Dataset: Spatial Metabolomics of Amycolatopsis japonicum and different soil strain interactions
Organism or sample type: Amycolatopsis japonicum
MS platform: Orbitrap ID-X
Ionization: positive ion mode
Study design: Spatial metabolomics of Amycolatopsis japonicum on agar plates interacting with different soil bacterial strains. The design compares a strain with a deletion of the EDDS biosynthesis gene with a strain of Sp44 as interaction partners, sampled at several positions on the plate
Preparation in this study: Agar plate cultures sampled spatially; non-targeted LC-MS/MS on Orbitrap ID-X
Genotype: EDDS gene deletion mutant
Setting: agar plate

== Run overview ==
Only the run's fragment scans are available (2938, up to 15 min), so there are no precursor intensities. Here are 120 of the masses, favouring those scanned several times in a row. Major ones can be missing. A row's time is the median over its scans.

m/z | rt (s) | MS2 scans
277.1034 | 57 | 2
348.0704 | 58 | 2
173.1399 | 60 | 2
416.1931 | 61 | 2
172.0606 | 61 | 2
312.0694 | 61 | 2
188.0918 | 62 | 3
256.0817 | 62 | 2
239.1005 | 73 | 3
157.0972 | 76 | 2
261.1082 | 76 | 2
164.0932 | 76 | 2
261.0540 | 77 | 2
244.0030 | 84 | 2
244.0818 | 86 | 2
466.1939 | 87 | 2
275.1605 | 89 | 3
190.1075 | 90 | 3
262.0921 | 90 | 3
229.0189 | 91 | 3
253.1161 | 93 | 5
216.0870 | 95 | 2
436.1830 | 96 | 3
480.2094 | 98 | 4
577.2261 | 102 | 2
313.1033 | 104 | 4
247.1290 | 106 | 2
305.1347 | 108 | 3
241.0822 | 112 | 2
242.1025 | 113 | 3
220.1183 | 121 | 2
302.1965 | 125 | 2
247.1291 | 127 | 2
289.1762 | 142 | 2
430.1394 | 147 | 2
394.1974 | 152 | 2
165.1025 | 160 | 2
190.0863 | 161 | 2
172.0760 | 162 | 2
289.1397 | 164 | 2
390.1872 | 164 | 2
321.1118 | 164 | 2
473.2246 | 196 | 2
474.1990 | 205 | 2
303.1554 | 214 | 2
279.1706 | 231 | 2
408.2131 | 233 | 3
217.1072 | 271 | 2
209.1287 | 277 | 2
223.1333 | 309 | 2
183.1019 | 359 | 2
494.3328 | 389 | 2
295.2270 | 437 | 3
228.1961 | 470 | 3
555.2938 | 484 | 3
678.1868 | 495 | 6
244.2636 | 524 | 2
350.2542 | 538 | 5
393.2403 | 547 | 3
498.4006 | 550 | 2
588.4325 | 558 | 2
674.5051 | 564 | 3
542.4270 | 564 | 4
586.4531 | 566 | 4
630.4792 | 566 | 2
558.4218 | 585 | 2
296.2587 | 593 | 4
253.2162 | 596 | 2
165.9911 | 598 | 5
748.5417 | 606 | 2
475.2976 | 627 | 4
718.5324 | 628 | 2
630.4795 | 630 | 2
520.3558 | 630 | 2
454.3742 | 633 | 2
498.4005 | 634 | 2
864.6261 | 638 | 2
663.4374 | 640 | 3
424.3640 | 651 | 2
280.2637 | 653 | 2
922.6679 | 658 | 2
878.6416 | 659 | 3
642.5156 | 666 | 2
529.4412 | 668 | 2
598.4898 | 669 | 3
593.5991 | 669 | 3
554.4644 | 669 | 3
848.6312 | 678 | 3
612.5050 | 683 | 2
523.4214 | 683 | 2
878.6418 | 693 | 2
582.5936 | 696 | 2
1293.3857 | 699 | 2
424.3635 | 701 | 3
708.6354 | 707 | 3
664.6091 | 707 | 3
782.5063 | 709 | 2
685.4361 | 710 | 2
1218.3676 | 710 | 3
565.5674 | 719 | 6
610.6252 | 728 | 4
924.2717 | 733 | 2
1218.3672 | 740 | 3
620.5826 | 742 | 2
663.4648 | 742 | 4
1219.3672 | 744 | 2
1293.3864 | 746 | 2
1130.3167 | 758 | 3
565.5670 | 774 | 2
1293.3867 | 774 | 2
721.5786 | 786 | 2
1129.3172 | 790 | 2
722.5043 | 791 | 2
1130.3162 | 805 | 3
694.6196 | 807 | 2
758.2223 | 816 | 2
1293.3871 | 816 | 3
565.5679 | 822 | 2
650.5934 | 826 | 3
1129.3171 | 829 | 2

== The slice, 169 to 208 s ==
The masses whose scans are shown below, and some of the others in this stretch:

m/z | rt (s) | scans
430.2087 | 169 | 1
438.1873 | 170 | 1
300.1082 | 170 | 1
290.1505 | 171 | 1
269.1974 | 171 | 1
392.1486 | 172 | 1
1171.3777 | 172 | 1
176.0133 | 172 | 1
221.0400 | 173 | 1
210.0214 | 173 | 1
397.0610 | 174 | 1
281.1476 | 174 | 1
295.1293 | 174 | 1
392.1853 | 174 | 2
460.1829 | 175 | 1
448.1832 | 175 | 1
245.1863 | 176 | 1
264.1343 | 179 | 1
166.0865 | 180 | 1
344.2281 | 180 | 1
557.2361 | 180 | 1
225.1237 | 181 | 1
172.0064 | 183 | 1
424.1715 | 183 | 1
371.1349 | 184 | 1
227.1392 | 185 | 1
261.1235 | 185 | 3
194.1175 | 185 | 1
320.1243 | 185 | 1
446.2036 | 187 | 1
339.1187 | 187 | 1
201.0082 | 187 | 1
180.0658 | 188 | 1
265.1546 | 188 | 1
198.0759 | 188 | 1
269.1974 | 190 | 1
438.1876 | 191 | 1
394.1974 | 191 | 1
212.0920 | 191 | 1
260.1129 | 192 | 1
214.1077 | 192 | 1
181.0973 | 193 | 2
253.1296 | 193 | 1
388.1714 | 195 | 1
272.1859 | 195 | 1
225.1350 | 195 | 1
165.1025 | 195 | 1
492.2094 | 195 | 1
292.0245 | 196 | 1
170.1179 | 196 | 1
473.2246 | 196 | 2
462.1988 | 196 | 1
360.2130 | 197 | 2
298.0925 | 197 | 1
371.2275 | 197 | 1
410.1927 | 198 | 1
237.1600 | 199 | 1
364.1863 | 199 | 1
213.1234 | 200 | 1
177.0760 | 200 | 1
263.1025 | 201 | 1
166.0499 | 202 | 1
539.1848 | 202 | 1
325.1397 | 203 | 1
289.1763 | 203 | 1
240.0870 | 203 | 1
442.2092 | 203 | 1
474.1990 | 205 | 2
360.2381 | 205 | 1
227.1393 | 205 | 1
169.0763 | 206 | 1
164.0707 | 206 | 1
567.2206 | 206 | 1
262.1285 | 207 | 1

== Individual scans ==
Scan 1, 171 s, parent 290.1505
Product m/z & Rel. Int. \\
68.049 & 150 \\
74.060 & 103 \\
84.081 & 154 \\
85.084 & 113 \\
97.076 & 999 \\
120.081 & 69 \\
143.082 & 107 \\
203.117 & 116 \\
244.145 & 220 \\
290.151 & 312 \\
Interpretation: Likely formula C15H19N3O3 ([M+H]+, ion C15H20N3O3+). (p = 0.82). Class: Carboxylic acids and derivatives.
Fragment ions:
- 290.151 C15H20N3O3+ precursor
- 244.145 C14H18N3O+ (CH2O2 lost)
- 203.117 C12H15N2O+ (C3H5NO2 lost)
- 143.082 C6H11N2O2+
- 120.081 C8H10N+
- 97.076 C5H9N2+
- 84.081 C5H10N+
- 74.060 C3H8NO+
- 68.049 C4H6N+
Structure candidates for C15H19N3O3 [M+H]+, most likely first:
- CC1=NCCC(C(=O)NC(Cc2ccccc2)C(=O)O)N1 (in silico) (12%)
- none of these (88%)

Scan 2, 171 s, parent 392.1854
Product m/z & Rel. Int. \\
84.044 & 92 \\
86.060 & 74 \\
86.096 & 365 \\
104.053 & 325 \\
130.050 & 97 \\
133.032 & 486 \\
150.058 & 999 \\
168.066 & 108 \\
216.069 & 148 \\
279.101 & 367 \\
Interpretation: Likely formula C16H29N3O6S ([M+H]+, ion C16H30N3O6S+). (p = 1.00). Class: Carboxylic acids and derivatives.
Fragment ions:
- 279.101 C10H19N2O5S+
- 216.069 C9H14NO3S+
- 168.066 C8H10NO3+
- 150.058 C5H12NO2S+
- 133.032 C5H9O2S+
- 130.050 C5H8NO3+
- 104.053 C4H10NS+
- 86.096 C5H12N+
- 86.060 C4H8NO+
- 84.044 C4H6NO+
Structure candidates for C16H29N3O6S [M+H]+, most likely first:
- CCC(C)C(N)C(=O)NC(CCC(=O)NC(CCSC)C(=O)O)C(=O)O (in silico) (8%)
- CSCCC(NC(=O)CCC(NC(=O)C(N)CC(C)C)C(=O)O)C(=O)O (in silico) (6%)
- none of these (86%)

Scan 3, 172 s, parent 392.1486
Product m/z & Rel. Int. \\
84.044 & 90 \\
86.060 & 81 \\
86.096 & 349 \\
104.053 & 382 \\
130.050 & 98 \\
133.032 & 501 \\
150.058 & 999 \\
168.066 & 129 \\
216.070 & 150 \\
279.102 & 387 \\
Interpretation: Likely formula C15H25N3O7S ([M+H]+, ion C15H26N3O7S+). (p = 0.95). Class: Carboxylic acids and derivatives.
Fragment ions:
- 216.070 C9H14NO3S+
- 168.066 C8H10NO3+
- 150.058 C5H12NO2S+
- 133.032 C5H9O2S+
- 130.050 C5H8NO3+
- 104.053 C4H10NS+
- 86.096 C5H12N+
- 86.060 C4H8NO+
- 84.044 C4H6NO+
Structure candidates for C15H25N3O7S [M+H]+, most likely first:
- CSCCC(NC(=O)CCC(NC(=O)C(C)NC(C)=O)C(=O)O)C(=O)O (in silico) (16%)
- none of these (84%)

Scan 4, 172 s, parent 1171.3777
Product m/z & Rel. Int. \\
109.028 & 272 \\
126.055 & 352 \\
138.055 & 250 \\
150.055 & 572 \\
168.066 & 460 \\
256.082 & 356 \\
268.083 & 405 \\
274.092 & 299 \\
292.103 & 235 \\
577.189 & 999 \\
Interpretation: By mass alone: 168.066 C8H10NO3+, 138.055 C7H8NO2+, 126.055 C6H8NO2+, 109.028 C6H5O2+.

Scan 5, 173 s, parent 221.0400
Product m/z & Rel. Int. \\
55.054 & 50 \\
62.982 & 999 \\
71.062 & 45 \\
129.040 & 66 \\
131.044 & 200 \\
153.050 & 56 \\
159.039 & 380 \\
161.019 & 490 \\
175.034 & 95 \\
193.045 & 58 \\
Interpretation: Neutral losses: C2H4O2 to 161.019. By mass alone: 55.054 C4H7+.

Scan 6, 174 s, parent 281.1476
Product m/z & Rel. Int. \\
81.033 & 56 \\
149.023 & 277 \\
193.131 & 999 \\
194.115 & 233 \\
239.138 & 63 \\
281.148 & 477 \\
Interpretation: Ion formula C12H22N2NaO4+; adduct and structure open. (p = 0.99).
Fragment ions:
- 281.148 C12H22N2NaO4+ precursor
- 239.138 C12H19N2O3+
- 194.115 C9H17NNaO2+ (C3H5NO2 lost)
- 193.131 C9H18N2NaO+ (C3H4O3 lost)
- 149.023 C8H5O3+
- 81.033 C5H5O+

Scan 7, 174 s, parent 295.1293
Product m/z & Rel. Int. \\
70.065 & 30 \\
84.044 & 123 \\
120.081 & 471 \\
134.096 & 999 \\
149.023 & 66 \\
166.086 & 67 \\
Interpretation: Likely formula C14H18N2O5 ([M+H]+, ion C14H19N2O5+). (p = 0.99). Class: Carboxylic acids and derivatives.
Fragment ions:
- 166.086 C9H12NO2+
- 149.023 C8H5O3+
- 134.096 C9H12N+
- 120.081 C8H10N+
- 84.044 C4H6NO+

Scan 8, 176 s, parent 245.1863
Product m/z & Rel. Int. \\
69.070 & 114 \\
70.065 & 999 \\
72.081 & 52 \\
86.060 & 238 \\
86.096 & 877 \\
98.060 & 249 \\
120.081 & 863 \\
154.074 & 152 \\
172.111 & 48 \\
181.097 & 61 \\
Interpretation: Likely formula C12H24N2O3 ([M+H]+, ion C12H25N2O3+). (p = 0.98). Class: Carboxylic acids and derivatives.
Fragment ions:
- 120.081 C8H10N+
- 98.060 C5H8NO+
- 86.096 C5H12N+
- 86.060 C4H8NO+
- 72.081 C4H10N+
- 70.065 C4H8N+
- 69.070 C5H9+
Structure candidates for C12H24N2O3 [M+H]+, most likely first:
- Isoleucylisoleucine, CCC(C)C(N)C(=O)NC(C(=O)O)C(C)CC (8%)
- H-Leu-Ile-OH, CCC(C)C(NC(=O)C(N)CC(C)C)C(=O)O (6%)
- Leucylleucine, CC(C)CC(N)C(=O)NC(CC(C)C)C(=O)O (5%)
- H-Ile-Leu-OH, CCC(C)C(N)C(=O)NC(CC(C)C)C(=O)O (4%)
- none of these (77%)

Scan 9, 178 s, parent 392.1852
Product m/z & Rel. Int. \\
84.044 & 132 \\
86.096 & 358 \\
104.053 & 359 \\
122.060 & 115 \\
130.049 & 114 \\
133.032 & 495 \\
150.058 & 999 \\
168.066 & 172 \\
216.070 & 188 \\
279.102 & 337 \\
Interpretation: Likely formula C16H29N3O6S ([M+H]+, ion C16H30N3O6S+). (p = 1.00). Class: Carboxylic acids and derivatives.
Fragment ions:
- 216.070 C9H14NO3S+
- 168.066 C8H10NO3+
- 150.058 C5H12NO2S+
- 133.032 C5H9O2S+
- 130.049 C5H8NO3+
- 122.060 C7H8NO+
- 104.053 C4H10NS+
- 86.096 C5H12N+
- 84.044 C4H6NO+
Structure candidates for C16H29N3O6S [M+H]+, most likely first:
- CCC(C)C(N)C(=O)NC(CCC(=O)NC(CCSC)C(=O)O)C(=O)O (in silico) (8%)
- CSCCC(NC(=O)CCC(NC(=O)C(N)CC(C)C)C(=O)O)C(=O)O (in silico) (6%)
- none of these (86%)

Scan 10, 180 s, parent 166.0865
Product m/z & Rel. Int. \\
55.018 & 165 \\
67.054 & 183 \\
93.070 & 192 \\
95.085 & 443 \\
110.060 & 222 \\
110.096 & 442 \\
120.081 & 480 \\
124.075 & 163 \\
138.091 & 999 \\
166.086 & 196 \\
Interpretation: Ion formula C9H12NO2+; adduct and structure open. (p = 1.00).
Fragment ions:
- 166.086 C9H12NO2+ precursor
- 138.091 C8H12NO+ (CO lost)
- 124.075 C7H10NO+ (C2H2O lost)
- 120.081 C8H10N+ (CH2O2 lost)
- 110.096 C7H12N+ (C2O2 lost)
- 110.060 C6H8NO+ (C3H4O lost)
- 95.085 C7H11+ (C2HNO2 lost)
- 93.070 C7H9+ (C2H3NO2 lost)
- 67.054 C5H7+ (C4H5NO2 lost)
- 55.018 C3H3O+

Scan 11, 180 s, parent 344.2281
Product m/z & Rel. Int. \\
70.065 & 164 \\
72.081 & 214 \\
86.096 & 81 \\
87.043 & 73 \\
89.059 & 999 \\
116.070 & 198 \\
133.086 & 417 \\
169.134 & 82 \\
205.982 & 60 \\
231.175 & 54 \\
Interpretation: Ion formula C14H34NO8+; adduct and structure open. (p = 1.00). Class: Organooxygen compounds.
Fragment ions:
- 133.086 C6H13O3+
- 89.059 C4H9O2+
- 87.043 C4H7O2+

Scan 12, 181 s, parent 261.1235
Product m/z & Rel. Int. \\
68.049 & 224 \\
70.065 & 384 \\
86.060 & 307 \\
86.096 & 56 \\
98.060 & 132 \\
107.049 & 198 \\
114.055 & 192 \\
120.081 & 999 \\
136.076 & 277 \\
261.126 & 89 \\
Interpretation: Ion formula C14H17N2O3+; adduct and structure open. (p = 1.00). Class: Carboxylic acids and derivatives.
Fragment ions:
- 261.126 C14H17N2O3+ precursor
- 136.076 C8H10NO+
- 120.081 C8H10N+
- 114.055 C5H8NO2+
- 107.049 C7H7O+
- 98.060 C5H8NO+
- 86.096 C5H12N+
- 86.060 C4H8NO+
- 70.065 C4H8N+
- 68.049 C4H6N+

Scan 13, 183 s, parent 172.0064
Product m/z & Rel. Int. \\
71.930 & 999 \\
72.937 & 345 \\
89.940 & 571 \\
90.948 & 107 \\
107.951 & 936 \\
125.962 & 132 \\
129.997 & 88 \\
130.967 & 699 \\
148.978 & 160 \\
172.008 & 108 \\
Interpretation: Reads as inorganic or metal-containing ion. (p = 0.80)

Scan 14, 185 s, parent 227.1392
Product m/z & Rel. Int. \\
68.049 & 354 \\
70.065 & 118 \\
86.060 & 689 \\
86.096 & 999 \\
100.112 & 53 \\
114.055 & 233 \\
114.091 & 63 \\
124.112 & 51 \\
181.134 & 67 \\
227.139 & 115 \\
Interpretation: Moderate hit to cyclo(L-Leu-L-4-Hyp), CC(C)CC1NC(=O)C2CC(O)CN2C1=O; C11H18N2O3 as [M+H]+. The formula is firmer than the structure. Class: Organic acids and derivatives / Carboxylic acids and derivatives.
Fragment ions:
- 227.139 C11H19N2O3+ precursor
- 181.134 C10H17N2O+ (CH2O2 lost)
- 114.091 C6H12NO+
- 114.055 C5H8NO2+
- 86.096 C5H12N+
- 86.060 C4H8NO+
- 68.049 C4H6N+

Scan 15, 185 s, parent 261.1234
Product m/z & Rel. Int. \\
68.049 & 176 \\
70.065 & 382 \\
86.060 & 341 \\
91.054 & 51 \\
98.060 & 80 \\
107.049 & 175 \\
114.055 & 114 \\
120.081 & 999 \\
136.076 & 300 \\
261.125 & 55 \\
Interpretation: Ion formula C14H17N2O3+; adduct and structure open. (p = 1.00). Class: Carboxylic acids and derivatives.
Fragment ions:
- 261.125 C14H17N2O3+ precursor
- 136.076 C8H10NO+
- 120.081 C8H10N+
- 114.055 C5H8NO2+
- 107.049 C7H7O+
- 98.060 C5H8NO+
- 91.054 C7H7+
- 86.060 C4H8NO+
- 70.065 C4H8N+
- 68.049 C4H6N+

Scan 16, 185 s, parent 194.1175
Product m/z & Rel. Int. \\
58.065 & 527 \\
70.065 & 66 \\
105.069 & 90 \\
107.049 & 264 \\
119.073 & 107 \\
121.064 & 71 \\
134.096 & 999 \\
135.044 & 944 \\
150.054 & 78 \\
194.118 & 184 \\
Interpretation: Ion formula C11H16NO2+; adduct and structure open. (p = 0.99).
Fragment ions:
- 194.118 C11H16NO2+ precursor
- 150.054 C8H8NO2+ (C3H8 lost)
- 135.044 C8H7O2+ (C3H9N lost)
- 134.096 C9H12N+ (C2H4O2 lost)
- 121.064 C8H9O+ (C3H7NO lost)
- 119.073 C8H9N+•
- 107.049 C7H7O+ (C4H9NO lost)
- 105.069 C8H9+ (C3H7NO2 lost)
- 70.065 C4H8N+
- 58.065 C3H8N+

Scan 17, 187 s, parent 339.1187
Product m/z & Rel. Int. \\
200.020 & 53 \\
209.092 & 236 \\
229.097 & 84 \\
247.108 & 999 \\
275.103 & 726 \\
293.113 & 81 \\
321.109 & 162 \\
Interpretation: Likely formula C15H18N2O7 ([M+H]+, ion C15H19N2O7+). (p = 0.94). Class: Carboxylic acids and derivatives.
Fragment ions:
- 293.113 C14H17N2O5+ (CH2O2 lost)
- 275.103 C14H15N2O4+ (CH2O2 + H2O lost)
- 247.108 C13H15N2O3+ (C2H4O4 lost)
- 229.097 C13H13N2O2+
- 209.092 C10H13N2O3+
- 200.020 C7H6NO6+

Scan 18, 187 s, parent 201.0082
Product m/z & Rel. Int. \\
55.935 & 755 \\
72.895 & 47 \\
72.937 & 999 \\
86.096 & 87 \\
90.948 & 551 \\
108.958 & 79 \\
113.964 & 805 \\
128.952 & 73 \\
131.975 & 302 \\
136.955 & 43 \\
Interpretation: Reads as inorganic or metal-containing ion. (p = 0.80)

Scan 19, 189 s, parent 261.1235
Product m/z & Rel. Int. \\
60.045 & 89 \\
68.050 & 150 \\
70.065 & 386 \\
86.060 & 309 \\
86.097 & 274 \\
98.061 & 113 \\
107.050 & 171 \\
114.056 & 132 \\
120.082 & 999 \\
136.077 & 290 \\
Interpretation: Likely formula C14H16N2O3 ([M+H]+, ion C14H17N2O3+). (p = 0.93). Class: Carboxylic acids and derivatives.
Fragment ions:
- 136.077 C8H10NO+
- 120.082 C8H10N+
- 114.056 C5H8NO2+
- 107.050 C7H7O+
- 98.061 C5H8NO+
- 86.097 C5H12N+
- 86.060 C4H8NO+
- 70.065 C4H8N+
- 68.050 C4H6N+
- 60.045 C2H6NO+

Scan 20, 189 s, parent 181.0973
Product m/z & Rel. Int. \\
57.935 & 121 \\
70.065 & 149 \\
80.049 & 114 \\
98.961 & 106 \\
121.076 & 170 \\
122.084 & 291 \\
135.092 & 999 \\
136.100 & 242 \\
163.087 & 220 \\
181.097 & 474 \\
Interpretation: Ion formula C9H13N2O2+; adduct and structure open. (p = 1.00). Class: Diazines.
Fragment ions:
- 181.097 C9H13N2O2+ precursor
- 163.087 C9H11N2O+ (H2O lost)
- 136.100 C8H12N2+•
- 135.092 C8H11N2+ (CH2O2 lost)
- 122.084 C7H10N2+•
- 121.076 C7H9N2+ (C2H4O2 lost)
- 80.049 C5H6N+
- 70.065 C4H8N+

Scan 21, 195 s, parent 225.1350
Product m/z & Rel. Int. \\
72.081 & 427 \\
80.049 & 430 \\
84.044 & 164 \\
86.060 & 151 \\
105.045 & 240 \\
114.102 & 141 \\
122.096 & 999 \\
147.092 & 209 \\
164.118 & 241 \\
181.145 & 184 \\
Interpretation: Likely formula C10H16N4O2 ([M+H]+, ion C10H17N4O2+). (p = 0.80).
Fragment ions:
- 181.145 C9H17N4+ (CO2 lost)
- 164.118 C9H14N3+ (CH3NO2 lost)
- 147.092 C9H11N2+ (CH6N2O2 lost)
- 122.096 C8H12N+
- 114.102 C5H12N3+
- 105.045 C6H5N2+
- 86.060 C4H8NO+
- 84.044 C4H6NO+
- 80.049 C5H6N+
- 72.081 C4H10N+

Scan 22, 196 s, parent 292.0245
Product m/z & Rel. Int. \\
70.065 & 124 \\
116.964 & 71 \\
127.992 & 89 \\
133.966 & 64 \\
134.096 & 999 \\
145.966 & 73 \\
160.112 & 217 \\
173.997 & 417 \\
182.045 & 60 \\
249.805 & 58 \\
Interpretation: By mass alone: 70.065 C4H8N+.

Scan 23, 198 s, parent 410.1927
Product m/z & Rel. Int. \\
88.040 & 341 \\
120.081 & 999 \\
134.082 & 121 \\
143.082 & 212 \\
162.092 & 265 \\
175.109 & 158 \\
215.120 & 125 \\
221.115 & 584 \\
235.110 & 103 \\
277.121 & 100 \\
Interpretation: By mass alone: 88.040 C3H6NO2+.

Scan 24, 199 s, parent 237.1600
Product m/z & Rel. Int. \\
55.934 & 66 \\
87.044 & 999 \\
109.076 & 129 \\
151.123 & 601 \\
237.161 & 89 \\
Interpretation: Tentative composition C13H21N2O2+. (p = 0.68).
Fragment ions:
- 237.161 C13H21N2O2+ precursor
- 151.123 C9H15N2+ (C4H6O2 lost)
- 109.076 C6H9N2+
- 87.044 C4H7O2+

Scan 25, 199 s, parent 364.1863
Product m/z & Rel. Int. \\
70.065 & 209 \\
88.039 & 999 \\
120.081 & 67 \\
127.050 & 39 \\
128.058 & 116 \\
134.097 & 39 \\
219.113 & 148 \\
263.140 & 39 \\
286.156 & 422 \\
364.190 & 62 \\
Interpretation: [M+H]+ of C18H25N3O5; a weak lead is Thr-Pro-Phe, CC(O)C(N)C(=O)N1CCCC1C(=O)NC(Cc1ccccc1)C(=O)O or something close to it. This scan alone may not settle the call. (p = 0.53).
Fragment ions:
- 364.190 C18H26N3O5+ precursor
- 219.113 C12H15N2O2+
- 120.081 C8H10N+
- 88.039 C3H6NO2+
- 70.065 C4H8N+

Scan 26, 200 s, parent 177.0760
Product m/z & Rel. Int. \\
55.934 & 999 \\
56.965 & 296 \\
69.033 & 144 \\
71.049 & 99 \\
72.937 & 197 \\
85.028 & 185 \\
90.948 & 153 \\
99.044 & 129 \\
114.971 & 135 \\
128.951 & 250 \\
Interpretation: Tentative composition C7H13O5+. Some main peaks are unassigned, so the spectrum may be mixed.

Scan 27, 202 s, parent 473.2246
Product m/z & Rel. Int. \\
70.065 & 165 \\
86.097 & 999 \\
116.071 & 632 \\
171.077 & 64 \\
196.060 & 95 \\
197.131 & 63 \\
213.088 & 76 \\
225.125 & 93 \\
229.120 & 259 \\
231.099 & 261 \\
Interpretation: Likely formula C20H32N4O9 ([M+H]+, ion C20H33N4O9+). (p = 0.95). Class: Polypeptides.
Fragment ions:
- 231.099 C12H13N3O2+•
- 229.120 C13H15N3O+•
- 196.060 C9H10NO4+
- 116.071 C5H10NO2+
- 86.097 C5H12N+
- 70.065 C4H8N+
Structure candidates for C20H32N4O9 [M+H]+, most likely first:
- CC(C)CC(N)C(=O)NC(CCC(=O)O)C(=O)NC(CC(=O)O)C(=O)N1CCCC1C(=O)O (in silico) (9%)
- CCC(C)C(N)C(=O)NC(CCC(=O)O)C(=O)NC(CC(=O)O)C(=O)N1CCCC1C(=O)O (in silico) (7%)
- none of these (84%)

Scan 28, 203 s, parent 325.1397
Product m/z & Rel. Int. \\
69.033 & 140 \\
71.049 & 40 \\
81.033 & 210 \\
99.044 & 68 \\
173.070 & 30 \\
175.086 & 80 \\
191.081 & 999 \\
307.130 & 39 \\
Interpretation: Likely Quinoxalinedione + 2Methyl +, Cc1cc2[nH]c(=O)c(=O)n(CC(O)C(O)C(O)CO)c2cc1C (C15H20N2O6, [M+H]+). (p = 0.84). Class: Diazanaphthalenes.
Fragment ions:
- 191.081 C10H11N2O2+ from *n1c(=O)c(=O)[nH]c2cc(C)c(C)cc21
- 175.086 C10H11N2O+
- 99.044 C5H7O2+
- 81.033 C5H5O+
- 71.049 C4H7O+
- 69.033 C4H5O+
Structure candidates for C15H20N2O6 [M+H]+, most likely first:
- Quinoxalinedione + 2Methyl +, Cc1cc2[nH]c(=O)c(=O)n(CC(O)C(O)C(O)CO)c2cc1C (84%)
- none of these (16%)

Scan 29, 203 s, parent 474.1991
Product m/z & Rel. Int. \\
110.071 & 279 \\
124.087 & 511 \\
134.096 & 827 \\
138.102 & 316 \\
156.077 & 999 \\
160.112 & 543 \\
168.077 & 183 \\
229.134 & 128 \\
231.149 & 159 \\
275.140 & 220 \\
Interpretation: Ranked ion formulas (unconfirmed): C22H28N5O7+, score 0.18. By mass alone: 160.112 C11H14N+, 156.077 C6H10N3O2+, 138.102 C7H12N3+, 134.096 C9H12N+, 124.087 C6H10N3+, 110.071 C5H8N3+.

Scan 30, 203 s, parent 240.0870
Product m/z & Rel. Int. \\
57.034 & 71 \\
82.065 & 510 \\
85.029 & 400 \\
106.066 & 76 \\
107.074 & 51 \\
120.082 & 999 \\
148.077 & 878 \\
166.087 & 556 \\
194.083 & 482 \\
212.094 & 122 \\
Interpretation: Ion formula C11H14NO5+; adduct and structure open.

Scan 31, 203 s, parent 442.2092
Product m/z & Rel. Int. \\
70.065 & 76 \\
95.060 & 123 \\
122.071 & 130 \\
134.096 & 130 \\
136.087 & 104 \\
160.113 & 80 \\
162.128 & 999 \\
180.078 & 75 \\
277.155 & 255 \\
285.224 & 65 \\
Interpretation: Ranked ion formulas (unconfirmed): C22H28N5O5+, score 0.47. By mass alone: 162.128 C11H16N+, 136.087 C7H10N3+, 134.096 C9H12N+, 122.071 C6H8N3+, 95.060 C5H7N2+, 70.065 C4H8N+.

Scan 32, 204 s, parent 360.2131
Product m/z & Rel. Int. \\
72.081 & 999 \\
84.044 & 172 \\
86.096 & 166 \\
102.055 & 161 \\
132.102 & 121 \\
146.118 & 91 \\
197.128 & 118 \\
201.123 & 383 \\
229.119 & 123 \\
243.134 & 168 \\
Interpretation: [M+H]+ of C16H29N3O6; a weak lead is Glu-Val-Leu, CC(C)CC(NC(=O)C(NC(=O)C(N)CCC(=O)O)C(C)C)C(=O)O or something close to it. (p = 0.52).
Fragment ions:
- 243.134 C11H19N2O4+
- 229.119 C10H17N2O4+
- 201.123 C9H17N2O3+
- 197.128 C10H17N2O2+
- 146.118 C7H16NO2+
- 132.102 C6H14NO2+
- 102.055 C4H8NO2+
- 86.096 C5H12N+
- 84.044 C4H6NO+
- 72.081 C4H10N+

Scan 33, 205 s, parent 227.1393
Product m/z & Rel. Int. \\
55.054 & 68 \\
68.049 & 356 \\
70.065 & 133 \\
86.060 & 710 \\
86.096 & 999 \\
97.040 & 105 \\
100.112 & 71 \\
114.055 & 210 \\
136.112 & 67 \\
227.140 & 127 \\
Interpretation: Tentative: cyclo(L-Leu-L-4-Hyp) (C11H18N2O3, [M+H]+), CC(C)CC1NC(=O)C2CC(O)CN2C1=O, or a close isomer. Class: Carboxylic acids and derivatives.
Fragment ions:
- 227.140 C11H19N2O3+ precursor
- 136.112 C9H14N+ (C2H5NO3 lost)
- 114.055 C5H8NO2+
- 86.096 C5H12N+
- 86.060 C4H8NO+
- 68.049 C4H6N+

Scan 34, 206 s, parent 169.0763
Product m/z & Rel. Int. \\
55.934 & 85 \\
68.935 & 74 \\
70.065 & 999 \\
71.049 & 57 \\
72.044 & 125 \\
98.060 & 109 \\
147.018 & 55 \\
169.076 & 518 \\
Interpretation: Ion formula C11H9N2+; adduct and structure open.

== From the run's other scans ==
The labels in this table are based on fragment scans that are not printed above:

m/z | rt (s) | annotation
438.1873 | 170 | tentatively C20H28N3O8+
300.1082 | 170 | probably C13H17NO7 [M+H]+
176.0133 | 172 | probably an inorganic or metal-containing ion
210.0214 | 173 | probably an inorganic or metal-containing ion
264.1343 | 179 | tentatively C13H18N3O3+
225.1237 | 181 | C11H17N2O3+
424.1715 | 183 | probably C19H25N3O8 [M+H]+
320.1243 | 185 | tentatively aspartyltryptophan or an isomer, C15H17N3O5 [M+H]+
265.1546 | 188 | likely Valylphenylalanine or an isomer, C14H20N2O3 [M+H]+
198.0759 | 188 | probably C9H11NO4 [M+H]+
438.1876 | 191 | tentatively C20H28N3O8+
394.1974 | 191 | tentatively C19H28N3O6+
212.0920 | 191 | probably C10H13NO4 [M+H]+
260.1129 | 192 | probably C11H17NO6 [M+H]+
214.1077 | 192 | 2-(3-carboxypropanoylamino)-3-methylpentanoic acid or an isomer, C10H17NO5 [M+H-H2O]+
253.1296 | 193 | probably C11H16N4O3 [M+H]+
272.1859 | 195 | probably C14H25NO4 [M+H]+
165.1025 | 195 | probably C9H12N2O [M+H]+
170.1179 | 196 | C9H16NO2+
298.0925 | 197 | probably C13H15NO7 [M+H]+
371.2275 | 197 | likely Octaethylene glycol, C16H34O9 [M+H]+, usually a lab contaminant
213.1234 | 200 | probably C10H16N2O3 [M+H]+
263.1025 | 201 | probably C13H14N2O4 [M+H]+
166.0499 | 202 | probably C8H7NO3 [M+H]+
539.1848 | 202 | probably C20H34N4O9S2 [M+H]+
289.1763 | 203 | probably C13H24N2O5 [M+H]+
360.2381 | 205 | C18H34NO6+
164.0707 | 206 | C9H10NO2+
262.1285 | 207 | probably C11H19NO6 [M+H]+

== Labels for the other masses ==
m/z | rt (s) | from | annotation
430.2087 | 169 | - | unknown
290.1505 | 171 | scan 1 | probably C15H19N3O3 [M+H]+
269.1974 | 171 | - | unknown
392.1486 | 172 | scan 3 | probably C15H25N3O7S [M+H]+
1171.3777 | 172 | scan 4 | unknown
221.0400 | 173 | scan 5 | unknown
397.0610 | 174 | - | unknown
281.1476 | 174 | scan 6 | C12H22N2NaO4+
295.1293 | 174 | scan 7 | probably C14H18N2O5 [M+H]+
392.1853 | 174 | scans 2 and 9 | probably C16H29N3O6S [M+H]+
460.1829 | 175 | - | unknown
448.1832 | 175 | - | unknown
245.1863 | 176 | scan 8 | probably C12H24N2O3 [M+H]+
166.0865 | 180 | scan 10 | C9H12NO2+
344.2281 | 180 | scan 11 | C14H34NO8+
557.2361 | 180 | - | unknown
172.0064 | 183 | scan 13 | probably an inorganic or metal-containing ion
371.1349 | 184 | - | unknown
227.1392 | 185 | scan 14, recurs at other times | tentatively cyclo(L-Leu-L-4-Hyp) or an isomer, C11H18N2O3 [M+H]+ (perhaps background, or a peak's tail)
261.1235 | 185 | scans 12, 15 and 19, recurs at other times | probably C14H16N2O3 [M+H]+ (perhaps background, or a peak's tail)
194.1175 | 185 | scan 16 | C11H16NO2+
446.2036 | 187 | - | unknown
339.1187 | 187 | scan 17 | probably C15H18N2O7 [M+H]+
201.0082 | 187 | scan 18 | probably an inorganic or metal-containing ion
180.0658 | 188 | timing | probably [M+H-H2O]+ of the molecule that gives 198.0759 (C9H11NO4)
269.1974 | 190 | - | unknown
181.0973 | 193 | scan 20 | C9H13N2O2+
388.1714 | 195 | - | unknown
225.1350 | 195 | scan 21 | probably C10H16N4O2 [M+H]+
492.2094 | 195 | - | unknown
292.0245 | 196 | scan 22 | unknown
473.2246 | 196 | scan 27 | probably C20H32N4O9 [M+H]+
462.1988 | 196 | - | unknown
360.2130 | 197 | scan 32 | tentatively Glu-Val-Leu or an isomer, C16H29N3O6 [M+H]+
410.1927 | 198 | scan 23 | unknown
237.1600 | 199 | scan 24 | tentatively C13H21N2O2+
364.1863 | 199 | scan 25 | tentatively Thr-Pro-Phe or an isomer, C18H25N3O5 [M+H]+
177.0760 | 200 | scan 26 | tentatively C7H13O5+ (the spectrum may be mixed)
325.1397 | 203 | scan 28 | likely Quinoxalinedione + 2Methyl +, C15H20N2O6 [M+H]+
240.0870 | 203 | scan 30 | probably C11H14NO5+
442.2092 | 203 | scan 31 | unknown
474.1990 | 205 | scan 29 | unknown
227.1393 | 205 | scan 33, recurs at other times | tentatively cyclo(L-Leu-L-4-Hyp) or an isomer, C11H18N2O3 [M+H]+ (perhaps background, or a peak's tail)
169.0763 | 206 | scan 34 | probably C11H9N2+
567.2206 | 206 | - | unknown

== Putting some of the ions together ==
- At 188 s, 2 masses probably come from one molecule, C9H11NO4: 198.0759 [M+H]+ and 180.0658 [M+H-H2O]+.